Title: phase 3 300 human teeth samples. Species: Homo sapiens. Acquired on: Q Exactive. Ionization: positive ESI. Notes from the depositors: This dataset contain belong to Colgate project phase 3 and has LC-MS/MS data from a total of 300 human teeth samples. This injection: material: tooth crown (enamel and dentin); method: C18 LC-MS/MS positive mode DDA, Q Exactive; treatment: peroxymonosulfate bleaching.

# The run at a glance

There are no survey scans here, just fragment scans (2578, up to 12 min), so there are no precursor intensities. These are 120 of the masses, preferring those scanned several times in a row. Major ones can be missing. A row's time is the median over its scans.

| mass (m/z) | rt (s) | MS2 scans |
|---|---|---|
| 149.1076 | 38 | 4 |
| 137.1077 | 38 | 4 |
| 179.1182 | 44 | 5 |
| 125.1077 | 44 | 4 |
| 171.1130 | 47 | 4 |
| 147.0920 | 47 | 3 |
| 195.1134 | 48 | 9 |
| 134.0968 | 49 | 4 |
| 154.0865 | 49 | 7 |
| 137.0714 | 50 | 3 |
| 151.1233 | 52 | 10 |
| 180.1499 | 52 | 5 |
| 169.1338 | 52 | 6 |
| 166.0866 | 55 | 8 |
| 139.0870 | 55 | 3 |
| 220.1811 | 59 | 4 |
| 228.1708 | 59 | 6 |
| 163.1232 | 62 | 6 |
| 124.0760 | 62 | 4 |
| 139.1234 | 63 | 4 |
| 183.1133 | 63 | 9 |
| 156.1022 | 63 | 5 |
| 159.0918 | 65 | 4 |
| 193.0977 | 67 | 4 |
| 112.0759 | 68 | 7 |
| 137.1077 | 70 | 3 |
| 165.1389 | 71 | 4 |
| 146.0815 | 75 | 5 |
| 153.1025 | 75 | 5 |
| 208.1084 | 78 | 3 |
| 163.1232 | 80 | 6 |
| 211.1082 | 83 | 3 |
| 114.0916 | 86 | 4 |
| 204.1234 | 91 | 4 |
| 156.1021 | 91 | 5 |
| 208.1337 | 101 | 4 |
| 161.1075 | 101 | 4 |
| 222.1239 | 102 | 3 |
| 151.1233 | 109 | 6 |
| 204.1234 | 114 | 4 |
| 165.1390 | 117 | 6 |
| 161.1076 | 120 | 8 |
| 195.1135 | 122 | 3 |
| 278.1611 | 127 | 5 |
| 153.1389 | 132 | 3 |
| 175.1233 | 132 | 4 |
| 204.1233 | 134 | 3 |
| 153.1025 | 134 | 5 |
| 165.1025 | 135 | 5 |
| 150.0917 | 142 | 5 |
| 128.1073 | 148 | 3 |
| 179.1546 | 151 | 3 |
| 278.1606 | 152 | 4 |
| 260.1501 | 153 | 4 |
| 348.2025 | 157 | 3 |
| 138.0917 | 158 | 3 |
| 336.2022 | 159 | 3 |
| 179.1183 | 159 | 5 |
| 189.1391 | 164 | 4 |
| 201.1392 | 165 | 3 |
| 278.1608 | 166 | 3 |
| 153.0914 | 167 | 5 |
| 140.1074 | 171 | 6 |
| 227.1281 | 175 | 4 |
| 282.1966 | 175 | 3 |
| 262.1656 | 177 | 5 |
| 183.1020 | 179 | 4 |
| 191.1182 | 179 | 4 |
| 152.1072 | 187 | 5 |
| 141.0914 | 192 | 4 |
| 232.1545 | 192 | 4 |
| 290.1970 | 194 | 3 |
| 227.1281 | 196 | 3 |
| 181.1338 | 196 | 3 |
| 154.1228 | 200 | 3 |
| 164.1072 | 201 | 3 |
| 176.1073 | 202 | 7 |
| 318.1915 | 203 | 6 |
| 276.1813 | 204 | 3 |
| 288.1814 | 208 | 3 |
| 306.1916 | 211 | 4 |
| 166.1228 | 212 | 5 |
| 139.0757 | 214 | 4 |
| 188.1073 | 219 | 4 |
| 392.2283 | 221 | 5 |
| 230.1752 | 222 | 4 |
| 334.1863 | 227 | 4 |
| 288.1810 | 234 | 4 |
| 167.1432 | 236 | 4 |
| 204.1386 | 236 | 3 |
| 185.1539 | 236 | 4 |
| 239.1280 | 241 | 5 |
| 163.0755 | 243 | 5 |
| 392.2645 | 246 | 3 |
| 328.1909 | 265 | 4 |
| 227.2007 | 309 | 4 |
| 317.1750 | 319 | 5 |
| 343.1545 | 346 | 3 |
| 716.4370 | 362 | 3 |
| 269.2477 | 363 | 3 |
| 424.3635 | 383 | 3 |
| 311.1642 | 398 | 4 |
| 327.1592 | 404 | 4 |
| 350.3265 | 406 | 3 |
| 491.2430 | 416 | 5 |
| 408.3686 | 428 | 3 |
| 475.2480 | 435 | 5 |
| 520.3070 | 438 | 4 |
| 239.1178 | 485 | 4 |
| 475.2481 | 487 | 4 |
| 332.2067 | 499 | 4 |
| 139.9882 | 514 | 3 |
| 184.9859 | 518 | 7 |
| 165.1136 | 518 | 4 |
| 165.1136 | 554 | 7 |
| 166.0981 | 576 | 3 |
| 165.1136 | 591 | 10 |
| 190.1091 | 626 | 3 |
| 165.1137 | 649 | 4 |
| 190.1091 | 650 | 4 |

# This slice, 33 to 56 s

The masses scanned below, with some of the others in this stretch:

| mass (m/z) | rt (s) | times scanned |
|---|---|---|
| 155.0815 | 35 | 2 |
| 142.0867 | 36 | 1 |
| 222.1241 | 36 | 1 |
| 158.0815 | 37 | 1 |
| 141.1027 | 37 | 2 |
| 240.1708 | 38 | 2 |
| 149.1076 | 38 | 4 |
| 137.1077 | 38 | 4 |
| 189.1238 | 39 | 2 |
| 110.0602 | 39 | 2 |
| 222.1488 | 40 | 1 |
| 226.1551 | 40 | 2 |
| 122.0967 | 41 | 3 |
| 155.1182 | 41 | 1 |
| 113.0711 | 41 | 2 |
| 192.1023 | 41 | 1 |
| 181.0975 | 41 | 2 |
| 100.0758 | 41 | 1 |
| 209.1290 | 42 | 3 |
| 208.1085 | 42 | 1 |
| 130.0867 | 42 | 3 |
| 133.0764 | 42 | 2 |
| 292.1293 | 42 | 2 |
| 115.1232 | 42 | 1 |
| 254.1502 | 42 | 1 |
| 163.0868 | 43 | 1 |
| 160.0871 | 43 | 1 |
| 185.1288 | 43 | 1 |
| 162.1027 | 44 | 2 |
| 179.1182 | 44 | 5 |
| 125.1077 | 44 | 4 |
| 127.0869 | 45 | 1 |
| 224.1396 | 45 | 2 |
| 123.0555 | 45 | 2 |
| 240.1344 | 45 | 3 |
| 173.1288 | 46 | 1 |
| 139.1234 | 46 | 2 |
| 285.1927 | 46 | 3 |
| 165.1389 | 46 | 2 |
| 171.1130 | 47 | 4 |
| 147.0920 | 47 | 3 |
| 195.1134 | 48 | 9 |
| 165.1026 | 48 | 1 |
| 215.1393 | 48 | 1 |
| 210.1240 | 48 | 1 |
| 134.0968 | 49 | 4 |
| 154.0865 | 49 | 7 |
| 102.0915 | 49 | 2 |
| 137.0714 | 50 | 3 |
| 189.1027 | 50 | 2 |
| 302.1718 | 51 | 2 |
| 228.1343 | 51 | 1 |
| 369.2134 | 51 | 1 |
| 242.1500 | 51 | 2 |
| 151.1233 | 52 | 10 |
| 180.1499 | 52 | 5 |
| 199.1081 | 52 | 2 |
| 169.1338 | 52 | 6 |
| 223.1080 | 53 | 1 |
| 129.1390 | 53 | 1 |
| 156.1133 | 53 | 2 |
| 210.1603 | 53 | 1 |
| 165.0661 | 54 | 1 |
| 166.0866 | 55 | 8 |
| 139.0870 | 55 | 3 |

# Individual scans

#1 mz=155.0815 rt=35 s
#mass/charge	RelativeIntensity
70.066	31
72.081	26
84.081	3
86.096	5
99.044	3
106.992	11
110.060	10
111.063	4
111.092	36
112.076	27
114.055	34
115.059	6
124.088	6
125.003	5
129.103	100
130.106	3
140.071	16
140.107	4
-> Composition C7H11N2O2+; not identified further.
Peak formulas, by exact mass: 114.055 C5H8NO2+; 112.076 C6H10NO+; 111.092 C6H11N2+; 110.060 C6H8NO+; 72.081 C4H10N+; 70.066 C4H8N+

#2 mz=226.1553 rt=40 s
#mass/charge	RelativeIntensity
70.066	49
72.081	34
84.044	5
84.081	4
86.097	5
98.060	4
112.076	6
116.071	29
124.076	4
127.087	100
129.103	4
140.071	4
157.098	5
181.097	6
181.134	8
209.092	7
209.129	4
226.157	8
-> Composition C11H20N3O2+; not identified further.
Peak formulas, by exact mass: 226.157 precursor; 209.129 C11H17N2O2+; 181.134 C10H17N2O+; 181.097 C9H13N2O2+; 157.098 C7H13N2O2+; 140.071 C7H10NO2+; 127.087 C6H11N2O+; 116.071 C5H10NO2+; 112.076 C6H10NO+; 98.060 C5H8NO+; 86.097 C5H12N+; 84.081 C5H10N+; 84.044 C4H6NO+; 72.081 C4H10N+; 70.066 C4H8N+

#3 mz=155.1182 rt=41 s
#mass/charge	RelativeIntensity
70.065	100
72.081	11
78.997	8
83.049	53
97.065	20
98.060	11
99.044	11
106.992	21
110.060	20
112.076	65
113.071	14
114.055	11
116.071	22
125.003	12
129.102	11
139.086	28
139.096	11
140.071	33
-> Composition C8H15N2O+; not identified further.
Peak formulas, by exact mass: 139.086 C7H11N2O+; 129.102 C6H13N2O+; 113.071 C5H9N2O+; 112.076 C6H10NO+; 110.060 C6H8NO+; 98.060 C5H8NO+; 97.065 C6H9O+; 83.049 C5H7O+; 72.081 C4H10N+; 70.065 C4H8N+

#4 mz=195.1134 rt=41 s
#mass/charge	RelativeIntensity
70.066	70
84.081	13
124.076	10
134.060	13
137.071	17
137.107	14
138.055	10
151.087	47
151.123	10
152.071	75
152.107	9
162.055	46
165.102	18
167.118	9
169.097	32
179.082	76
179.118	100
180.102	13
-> Best ion formula, uncertain: C10H15N2O2+. A better scan would help confirm this.
Peak formulas, by exact mass: 179.082 C9H11N2O2+; 169.097 C8H13N2O2+; 167.118 C9H15N2O+; 165.102 C9H13N2O+; 152.107 C9H14NO+; 152.071 C8H10NO2+; 151.123 C9H15N2+; 151.087 C8H11N2O+; 138.055 C7H8NO2+; 137.107 C8H13N2+; 137.071 C7H9N2O+; 134.060 C8H8NO+; 124.076 C7H10NO+; 84.081 C5H10N+; 70.066 C4H8N+
Candidates for C10H14N2O2 [M+H]+, with the chance of each: O=C1C2CCCN2C(=O)C2CCCN12, p=0.17; other, p=0.83

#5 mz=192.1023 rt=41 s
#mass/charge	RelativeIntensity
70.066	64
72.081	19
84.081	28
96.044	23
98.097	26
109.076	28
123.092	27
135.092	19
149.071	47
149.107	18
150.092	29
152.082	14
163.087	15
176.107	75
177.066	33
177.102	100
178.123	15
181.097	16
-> Best ion formula, uncertain: C11H14NO2+. Some main peaks are unassigned, so the spectrum may be mixed.

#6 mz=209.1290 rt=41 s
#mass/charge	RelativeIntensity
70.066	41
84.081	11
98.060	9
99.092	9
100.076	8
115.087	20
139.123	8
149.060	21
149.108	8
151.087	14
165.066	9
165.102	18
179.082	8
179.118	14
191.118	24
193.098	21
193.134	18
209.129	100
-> Best ion formula, uncertain: C11H17N2O2+.
Peak formulas, by exact mass: 209.129 precursor; 193.098 C10H13N2O2+; 191.118 C11H15N2O+; 179.118 C10H15N2O+; 179.082 C9H11N2O2+; 165.102 C9H13N2O+; 165.066 C8H9N2O2+; 151.087 C8H11N2O+; 149.108 C9H13N2+; 149.060 C9H9O2+; 139.123 C8H15N2+; 115.087 C5H11N2O+; 100.076 C5H10NO+; 99.092 C5H11N2+; 98.060 C5H8NO+; 84.081 C5H10N+; 70.066 C4H8N+

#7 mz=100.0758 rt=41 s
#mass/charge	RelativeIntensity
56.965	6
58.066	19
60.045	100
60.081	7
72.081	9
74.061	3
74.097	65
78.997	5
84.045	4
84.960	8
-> Composition C5H10NO+; not identified further.
Peak formulas, by exact mass: 72.081 C4H10N+; 60.045 C2H6NO+; 58.066 C3H8N+

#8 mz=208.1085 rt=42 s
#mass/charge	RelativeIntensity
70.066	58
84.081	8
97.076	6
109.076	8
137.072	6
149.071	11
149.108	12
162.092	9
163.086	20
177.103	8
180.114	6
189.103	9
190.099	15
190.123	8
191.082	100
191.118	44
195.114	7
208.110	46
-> Composition C10H14N3O2+; not identified further.
Peak formulas, by exact mass: 208.110 precursor; 191.082 C10H11N2O2+; 190.099 C10H12N3O+; 180.114 C9H14N3O+; 163.086 C9H11N2O+; 149.108 C9H13N2+; 149.071 C8H9N2O+; 137.072 C7H9N2O+; 109.076 C6H9N2+; 97.076 C5H9N2+; 84.081 C5H10N+; 70.066 C4H8N+

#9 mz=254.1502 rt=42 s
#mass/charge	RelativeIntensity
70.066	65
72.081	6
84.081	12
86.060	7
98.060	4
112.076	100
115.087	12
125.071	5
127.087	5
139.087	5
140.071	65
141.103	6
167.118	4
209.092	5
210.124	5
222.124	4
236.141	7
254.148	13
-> Likely formula C12H19N3O3 ([M+H]+, ion C12H20N3O3+). Likely class: Carboxylic acids and derivatives.
Peak formulas, by exact mass: 254.148 precursor; 222.124 C11H16N3O2+; 210.124 C10H16N3O2+; 209.092 C10H13N2O3+; 167.118 C9H15N2O+; 141.103 C7H13N2O+; 140.071 C7H10NO2+; 139.087 C7H11N2O+; 127.087 C6H11N2O+; 125.071 C6H9N2O+; 115.087 C5H11N2O+; 112.076 C6H10NO+; 86.060 C4H8NO+; 84.081 C5H10N+; 72.081 C4H10N+; 70.066 C4H8N+
Candidates for C12H19N3O3 [M+H]+, with the chance of each: CC(=O)N1CCCC1C(=O)N1CCCC1C(N)=O, p=0.49; CC=C(NC(=O)C1CCCN1C(C)=O)C(=O)NC, p=0.03; other, p=0.48

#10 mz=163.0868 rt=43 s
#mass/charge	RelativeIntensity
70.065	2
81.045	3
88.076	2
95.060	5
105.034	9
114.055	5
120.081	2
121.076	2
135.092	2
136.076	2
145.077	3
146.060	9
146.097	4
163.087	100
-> Composition C9H11N2O+; not identified further.
Peak formulas, by exact mass: 163.087 precursor; 146.060 C9H8NO+; 145.077 C9H9N2+; 136.076 C8H10NO+; 135.092 C8H11N2+; 121.076 C7H9N2+; 120.081 C8H10N+; 105.034 C7H5O+; 95.060 C5H7N2+; 81.045 C4H5N2+; 70.065 C4H8N+

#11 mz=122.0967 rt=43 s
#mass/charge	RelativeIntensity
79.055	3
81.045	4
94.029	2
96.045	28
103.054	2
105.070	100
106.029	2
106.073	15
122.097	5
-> Composition C8H12N+; not identified further.
Peak formulas, by exact mass: 122.097 precursor; 105.070 C8H9+

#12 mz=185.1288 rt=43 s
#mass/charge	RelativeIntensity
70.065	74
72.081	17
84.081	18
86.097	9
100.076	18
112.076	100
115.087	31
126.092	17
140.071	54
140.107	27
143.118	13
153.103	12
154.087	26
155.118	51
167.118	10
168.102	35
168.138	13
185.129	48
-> Composition C9H17N2O2+; not identified further.
Peak formulas, by exact mass: 185.129 precursor; 168.102 C9H14NO2+; 167.118 C9H15N2O+; 155.118 C8H15N2O+; 154.087 C8H12NO2+; 153.103 C8H13N2O+; 143.118 C7H15N2O+; 140.107 C8H14NO+; 140.071 C7H10NO2+; 126.092 C7H12NO+; 115.087 C5H11N2O+; 112.076 C6H10NO+; 100.076 C5H10NO+; 86.097 C5H12N+; 84.081 C5H10N+; 72.081 C4H10N+; 70.065 C4H8N+

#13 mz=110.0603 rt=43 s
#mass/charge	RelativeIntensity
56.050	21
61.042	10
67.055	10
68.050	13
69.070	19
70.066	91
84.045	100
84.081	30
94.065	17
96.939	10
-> Composition C6H8NO+; not identified further.
Peak formulas, by exact mass: 84.045 C4H6NO+; 68.050 C4H6N+; 67.055 C5H7+; 56.050 C3H6N+

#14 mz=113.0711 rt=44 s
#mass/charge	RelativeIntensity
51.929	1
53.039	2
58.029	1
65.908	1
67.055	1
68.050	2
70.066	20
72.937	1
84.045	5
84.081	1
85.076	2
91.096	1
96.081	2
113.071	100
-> Likely formula C5H8N2O ([M+H]+, ion C5H9N2O+).
Peak formulas, by exact mass: 113.071 precursor; 85.076 C4H9N2+; 84.045 C4H6NO+; 70.066 C4H8N+; 68.050 C4H6N+; 58.029 C2H4NO+; 53.039 C4H5+
Candidates for C5H8N2O [M+H]+, with the chance of each: 4-methyl-5,6-dihydro-1H-pyrimidin-2-one, CC1=NC(=O)NCC1, p=0.23; other, p=0.77

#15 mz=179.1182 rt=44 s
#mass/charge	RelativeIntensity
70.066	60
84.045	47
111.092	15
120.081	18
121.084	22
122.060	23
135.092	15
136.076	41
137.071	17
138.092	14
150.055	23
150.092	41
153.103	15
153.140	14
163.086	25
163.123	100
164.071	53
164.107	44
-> Best ion formula, uncertain: C10H15N2O+. Possibly formed in the source.
Peak formulas, by exact mass: 163.086 C9H11N2O+; 153.103 C8H13N2O+; 150.092 C9H12NO+; 138.092 C8H12NO+; 137.071 C7H9N2O+; 136.076 C8H10NO+; 135.092 C8H11N2+; 122.060 C7H8NO+; 120.081 C8H10N+; 111.092 C6H11N2+; 84.045 C4H6NO+; 70.066 C4H8N+

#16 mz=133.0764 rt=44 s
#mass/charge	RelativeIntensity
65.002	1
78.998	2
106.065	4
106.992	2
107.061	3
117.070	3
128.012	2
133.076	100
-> Composition C8H9N2+; not identified further. A better scan would help confirm this.

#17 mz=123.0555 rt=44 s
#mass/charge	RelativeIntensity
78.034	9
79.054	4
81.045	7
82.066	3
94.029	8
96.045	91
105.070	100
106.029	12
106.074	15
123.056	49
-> Likely formula C6H6N2O ([M+H]+, ion C6H7N2O+).

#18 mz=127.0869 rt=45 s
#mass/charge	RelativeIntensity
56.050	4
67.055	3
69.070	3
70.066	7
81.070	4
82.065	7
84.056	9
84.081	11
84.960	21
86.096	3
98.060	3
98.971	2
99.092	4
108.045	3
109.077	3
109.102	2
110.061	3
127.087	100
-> Composition C6H11N2O+; not identified further. Possibly formed in the source.
Peak formulas, by exact mass: 127.087 precursor; 110.061 C6H8NO+; 109.077 C6H9N2+; 99.092 C5H11N2+; 98.060 C5H8NO+; 84.081 C5H10N+; 82.065 C5H8N+; 70.066 C4H8N+; 69.070 C5H9+; 67.055 C5H7+; 56.050 C3H6N+

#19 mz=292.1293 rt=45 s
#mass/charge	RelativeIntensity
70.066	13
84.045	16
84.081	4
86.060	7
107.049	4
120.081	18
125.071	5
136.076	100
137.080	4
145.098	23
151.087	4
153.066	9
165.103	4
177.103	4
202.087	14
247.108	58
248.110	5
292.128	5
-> Best ion formula, uncertain: C14H18N3O4+.
Peak formulas, by exact mass: 292.128 precursor; 247.108 C13H15N2O3+; 202.087 C12H12NO2+; 177.103 C10H13N2O+; 153.066 C7H9N2O2+; 145.098 C6H13N2O2+; 136.076 C8H10NO+; 125.071 C6H9N2O+; 120.081 C8H10N+; 107.049 C7H7O+; 86.060 C4H8NO+; 84.081 C5H10N+; 84.045 C4H6NO+; 70.066 C4H8N+

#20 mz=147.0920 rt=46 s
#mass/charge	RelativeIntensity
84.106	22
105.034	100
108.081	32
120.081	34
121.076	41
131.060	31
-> Best ion formula, uncertain: C9H11N2+. A better scan would help confirm this.
Peak formulas, by exact mass: 131.060 C8H7N2+; 121.076 C7H9N2+; 120.081 C8H10N+; 108.081 C7H10N+
Candidates, with the chance of each: Dimethylbenzimidazole, Cc1cc2nc[nH]c2cc1C as [M+H]+, p=0.08; N',N'-dimethylbenzohydrazide, CN(C)NC(=O)c1ccccc1 as [M+H-H2O]+, p=0.03; N-(2-aminoethyl)benzamide, NCCNC(=O)c1ccccc1 as [M+H-H2O]+, p=0.03; other, p=0.86

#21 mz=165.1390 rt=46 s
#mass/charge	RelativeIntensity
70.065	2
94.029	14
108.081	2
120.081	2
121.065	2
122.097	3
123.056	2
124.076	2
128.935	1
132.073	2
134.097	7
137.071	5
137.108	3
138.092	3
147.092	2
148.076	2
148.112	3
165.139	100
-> Best ion formula, uncertain: C10H17N2+. This spectrum alone may not be enough to confirm it.

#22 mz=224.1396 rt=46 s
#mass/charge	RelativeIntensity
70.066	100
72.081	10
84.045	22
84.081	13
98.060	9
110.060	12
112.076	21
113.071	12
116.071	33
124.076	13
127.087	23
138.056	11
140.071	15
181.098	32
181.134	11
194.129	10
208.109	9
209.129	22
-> Composition C11H18N3O2+; not identified further.
Peak formulas, by exact mass: 208.109 C10H14N3O2+; 194.129 C10H16N3O+; 181.134 C10H17N2O+; 181.098 C9H13N2O2+; 140.071 C7H10NO2+; 138.056 C7H8NO2+; 127.087 C6H11N2O+; 124.076 C7H10NO+; 116.071 C5H10NO2+; 113.071 C5H9N2O+; 112.076 C6H10NO+; 110.060 C6H8NO+; 98.060 C5H8NO+; 84.081 C5H10N+; 84.045 C4H6NO+; 72.081 C4H10N+; 70.066 C4H8N+

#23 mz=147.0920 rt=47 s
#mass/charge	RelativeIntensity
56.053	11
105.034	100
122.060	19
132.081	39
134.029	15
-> Best ion formula, uncertain: C9H11N2+. A better scan would help confirm this. Some main peaks are unassigned, so the spectrum may be mixed.

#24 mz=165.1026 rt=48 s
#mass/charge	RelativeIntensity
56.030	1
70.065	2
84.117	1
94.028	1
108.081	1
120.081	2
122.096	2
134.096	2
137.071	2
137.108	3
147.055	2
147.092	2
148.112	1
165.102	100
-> Composition C9H13N2O+; not identified further. Possibly formed in the source.
Peak formulas, by exact mass: 165.102 precursor; 147.092 C9H11N2+; 137.108 C8H13N2+; 137.071 C7H9N2O+; 122.096 C8H12N+; 120.081 C8H10N+; 108.081 C7H10N+; 94.028 C5H4NO+; 70.065 C4H8N+

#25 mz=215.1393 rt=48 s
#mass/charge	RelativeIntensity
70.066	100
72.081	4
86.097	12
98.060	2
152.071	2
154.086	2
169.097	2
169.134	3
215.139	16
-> Level 3: C10H18N2O3 | [M+H]+ | H-Pro-Val-OH or isomer | O=C(O)C(NC(=O)C1CCCN1)C(C)C.
Peak formulas, by exact mass: 215.139 precursor; 169.134 C9H17N2O+; 86.097 C5H12N+; 72.081 C4H10N+; 70.066 C4H8N+

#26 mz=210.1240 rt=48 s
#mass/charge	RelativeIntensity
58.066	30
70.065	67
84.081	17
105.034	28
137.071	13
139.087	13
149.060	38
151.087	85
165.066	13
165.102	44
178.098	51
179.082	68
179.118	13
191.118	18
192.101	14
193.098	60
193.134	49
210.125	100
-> Composition C10H16N3O2+; not identified further.
Peak formulas, by exact mass: 210.125 precursor; 193.098 C10H13N2O2+; 179.082 C9H11N2O2+; 178.098 C9H12N3O+; 165.102 C9H13N2O+; 165.066 C8H9N2O2+; 151.087 C8H11N2O+; 149.060 C9H9O2+; 139.087 C7H11N2O+; 137.071 C7H9N2O+; 105.034 C7H5O+; 84.081 C5H10N+; 70.065 C4H8N+; 58.066 C3H8N+

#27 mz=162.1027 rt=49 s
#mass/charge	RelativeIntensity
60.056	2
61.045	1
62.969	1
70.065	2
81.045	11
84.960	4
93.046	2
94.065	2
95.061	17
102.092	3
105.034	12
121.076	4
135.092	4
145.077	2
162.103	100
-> Composition C9H12N3+; not identified further.
Peak formulas, by exact mass: 162.103 precursor; 145.077 C9H9N2+; 135.092 C8H11N2+; 121.076 C7H9N2+; 95.061 C5H7N2+; 94.065 C6H8N+; 93.046 C5H5N2+; 81.045 C4H5N2+; 70.065 C4H8N+

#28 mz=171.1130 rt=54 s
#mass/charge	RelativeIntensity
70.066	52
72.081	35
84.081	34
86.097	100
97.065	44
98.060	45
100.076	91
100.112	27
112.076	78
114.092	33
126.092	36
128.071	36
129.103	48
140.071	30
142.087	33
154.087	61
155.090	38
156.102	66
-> Composition C8H15N2O2+; not identified further.
Peak formulas, by exact mass: 154.087 C8H12NO2+; 142.087 C7H12NO2+; 140.071 C7H10NO2+; 129.103 C6H13N2O+; 128.071 C6H10NO2+; 126.092 C7H12NO+; 114.092 C6H12NO+; 112.076 C6H10NO+; 100.112 C6H14N+; 100.076 C5H10NO+; 98.060 C5H8NO+; 97.065 C6H9O+; 86.097 C5H12N+; 84.081 C5H10N+; 72.081 C4H10N+; 70.066 C4H8N+

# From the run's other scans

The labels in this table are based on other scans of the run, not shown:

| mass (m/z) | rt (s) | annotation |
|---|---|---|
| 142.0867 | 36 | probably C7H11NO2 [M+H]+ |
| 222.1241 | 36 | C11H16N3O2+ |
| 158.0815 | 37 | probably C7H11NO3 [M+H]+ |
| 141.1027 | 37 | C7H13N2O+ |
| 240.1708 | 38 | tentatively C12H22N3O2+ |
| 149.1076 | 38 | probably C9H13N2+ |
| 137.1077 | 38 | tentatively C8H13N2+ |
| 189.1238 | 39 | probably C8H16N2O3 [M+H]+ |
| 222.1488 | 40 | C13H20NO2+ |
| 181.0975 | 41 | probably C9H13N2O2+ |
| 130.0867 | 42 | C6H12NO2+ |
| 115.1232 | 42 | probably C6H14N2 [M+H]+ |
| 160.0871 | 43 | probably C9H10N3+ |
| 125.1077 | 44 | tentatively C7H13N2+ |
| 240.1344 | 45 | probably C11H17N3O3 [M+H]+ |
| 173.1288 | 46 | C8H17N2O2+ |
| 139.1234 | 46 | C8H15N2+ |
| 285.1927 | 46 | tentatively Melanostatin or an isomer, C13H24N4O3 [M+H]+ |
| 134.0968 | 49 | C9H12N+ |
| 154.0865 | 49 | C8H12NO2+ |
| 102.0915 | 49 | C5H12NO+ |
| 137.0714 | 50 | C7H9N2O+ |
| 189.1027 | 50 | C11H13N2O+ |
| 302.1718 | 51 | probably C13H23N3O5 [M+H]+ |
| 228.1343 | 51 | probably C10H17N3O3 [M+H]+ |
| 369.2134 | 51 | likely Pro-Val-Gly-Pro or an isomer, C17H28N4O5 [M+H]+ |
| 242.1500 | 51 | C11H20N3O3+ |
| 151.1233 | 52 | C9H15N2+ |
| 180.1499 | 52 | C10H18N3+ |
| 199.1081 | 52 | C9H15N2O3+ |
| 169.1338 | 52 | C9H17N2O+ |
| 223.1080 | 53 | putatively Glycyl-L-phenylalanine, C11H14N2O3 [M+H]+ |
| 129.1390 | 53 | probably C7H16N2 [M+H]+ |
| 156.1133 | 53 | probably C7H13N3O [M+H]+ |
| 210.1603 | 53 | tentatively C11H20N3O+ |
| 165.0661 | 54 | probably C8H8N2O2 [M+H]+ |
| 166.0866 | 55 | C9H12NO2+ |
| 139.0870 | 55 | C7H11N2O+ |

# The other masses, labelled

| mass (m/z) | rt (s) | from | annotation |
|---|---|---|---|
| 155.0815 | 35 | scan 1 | C7H11N2O2+ |
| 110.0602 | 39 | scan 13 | C6H8NO+ |
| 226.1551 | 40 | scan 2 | C11H20N3O2+ |
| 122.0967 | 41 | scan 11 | C8H12N+ |
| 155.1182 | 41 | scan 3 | C8H15N2O+ |
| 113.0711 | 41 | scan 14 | probably C5H8N2O [M+H]+ |
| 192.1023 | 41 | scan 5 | tentatively C11H14NO2+ (the spectrum may be mixed) |
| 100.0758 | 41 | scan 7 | C5H10NO+ |
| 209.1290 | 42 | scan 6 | tentatively C11H17N2O2+ |
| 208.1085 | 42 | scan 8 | C10H14N3O2+ |
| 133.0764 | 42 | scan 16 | probably C8H9N2+ |
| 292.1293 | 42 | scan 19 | tentatively C14H18N3O4+ |
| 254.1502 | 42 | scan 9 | probably C12H19N3O3 [M+H]+ |
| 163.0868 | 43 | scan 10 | C9H11N2O+ |
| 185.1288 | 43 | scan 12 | C9H17N2O2+ |
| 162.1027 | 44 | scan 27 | C9H12N3+ |
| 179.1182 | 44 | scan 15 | tentatively C10H15N2O+ |
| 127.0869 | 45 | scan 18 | C6H11N2O+ |
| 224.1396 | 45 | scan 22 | C11H18N3O2+ |
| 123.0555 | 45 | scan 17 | probably C6H6N2O [M+H]+ |
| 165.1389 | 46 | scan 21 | tentatively C10H17N2+ |
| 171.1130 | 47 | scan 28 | C8H15N2O2+ |
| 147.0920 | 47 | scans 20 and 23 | tentatively C9H11N2+ |
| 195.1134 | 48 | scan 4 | tentatively C10H15N2O2+ |
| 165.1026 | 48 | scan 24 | C9H13N2O+ |
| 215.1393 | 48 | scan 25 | tentatively H-Pro-Val-OH or an isomer, C10H18N2O3 [M+H]+ |
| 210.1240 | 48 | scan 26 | C10H16N3O2+ |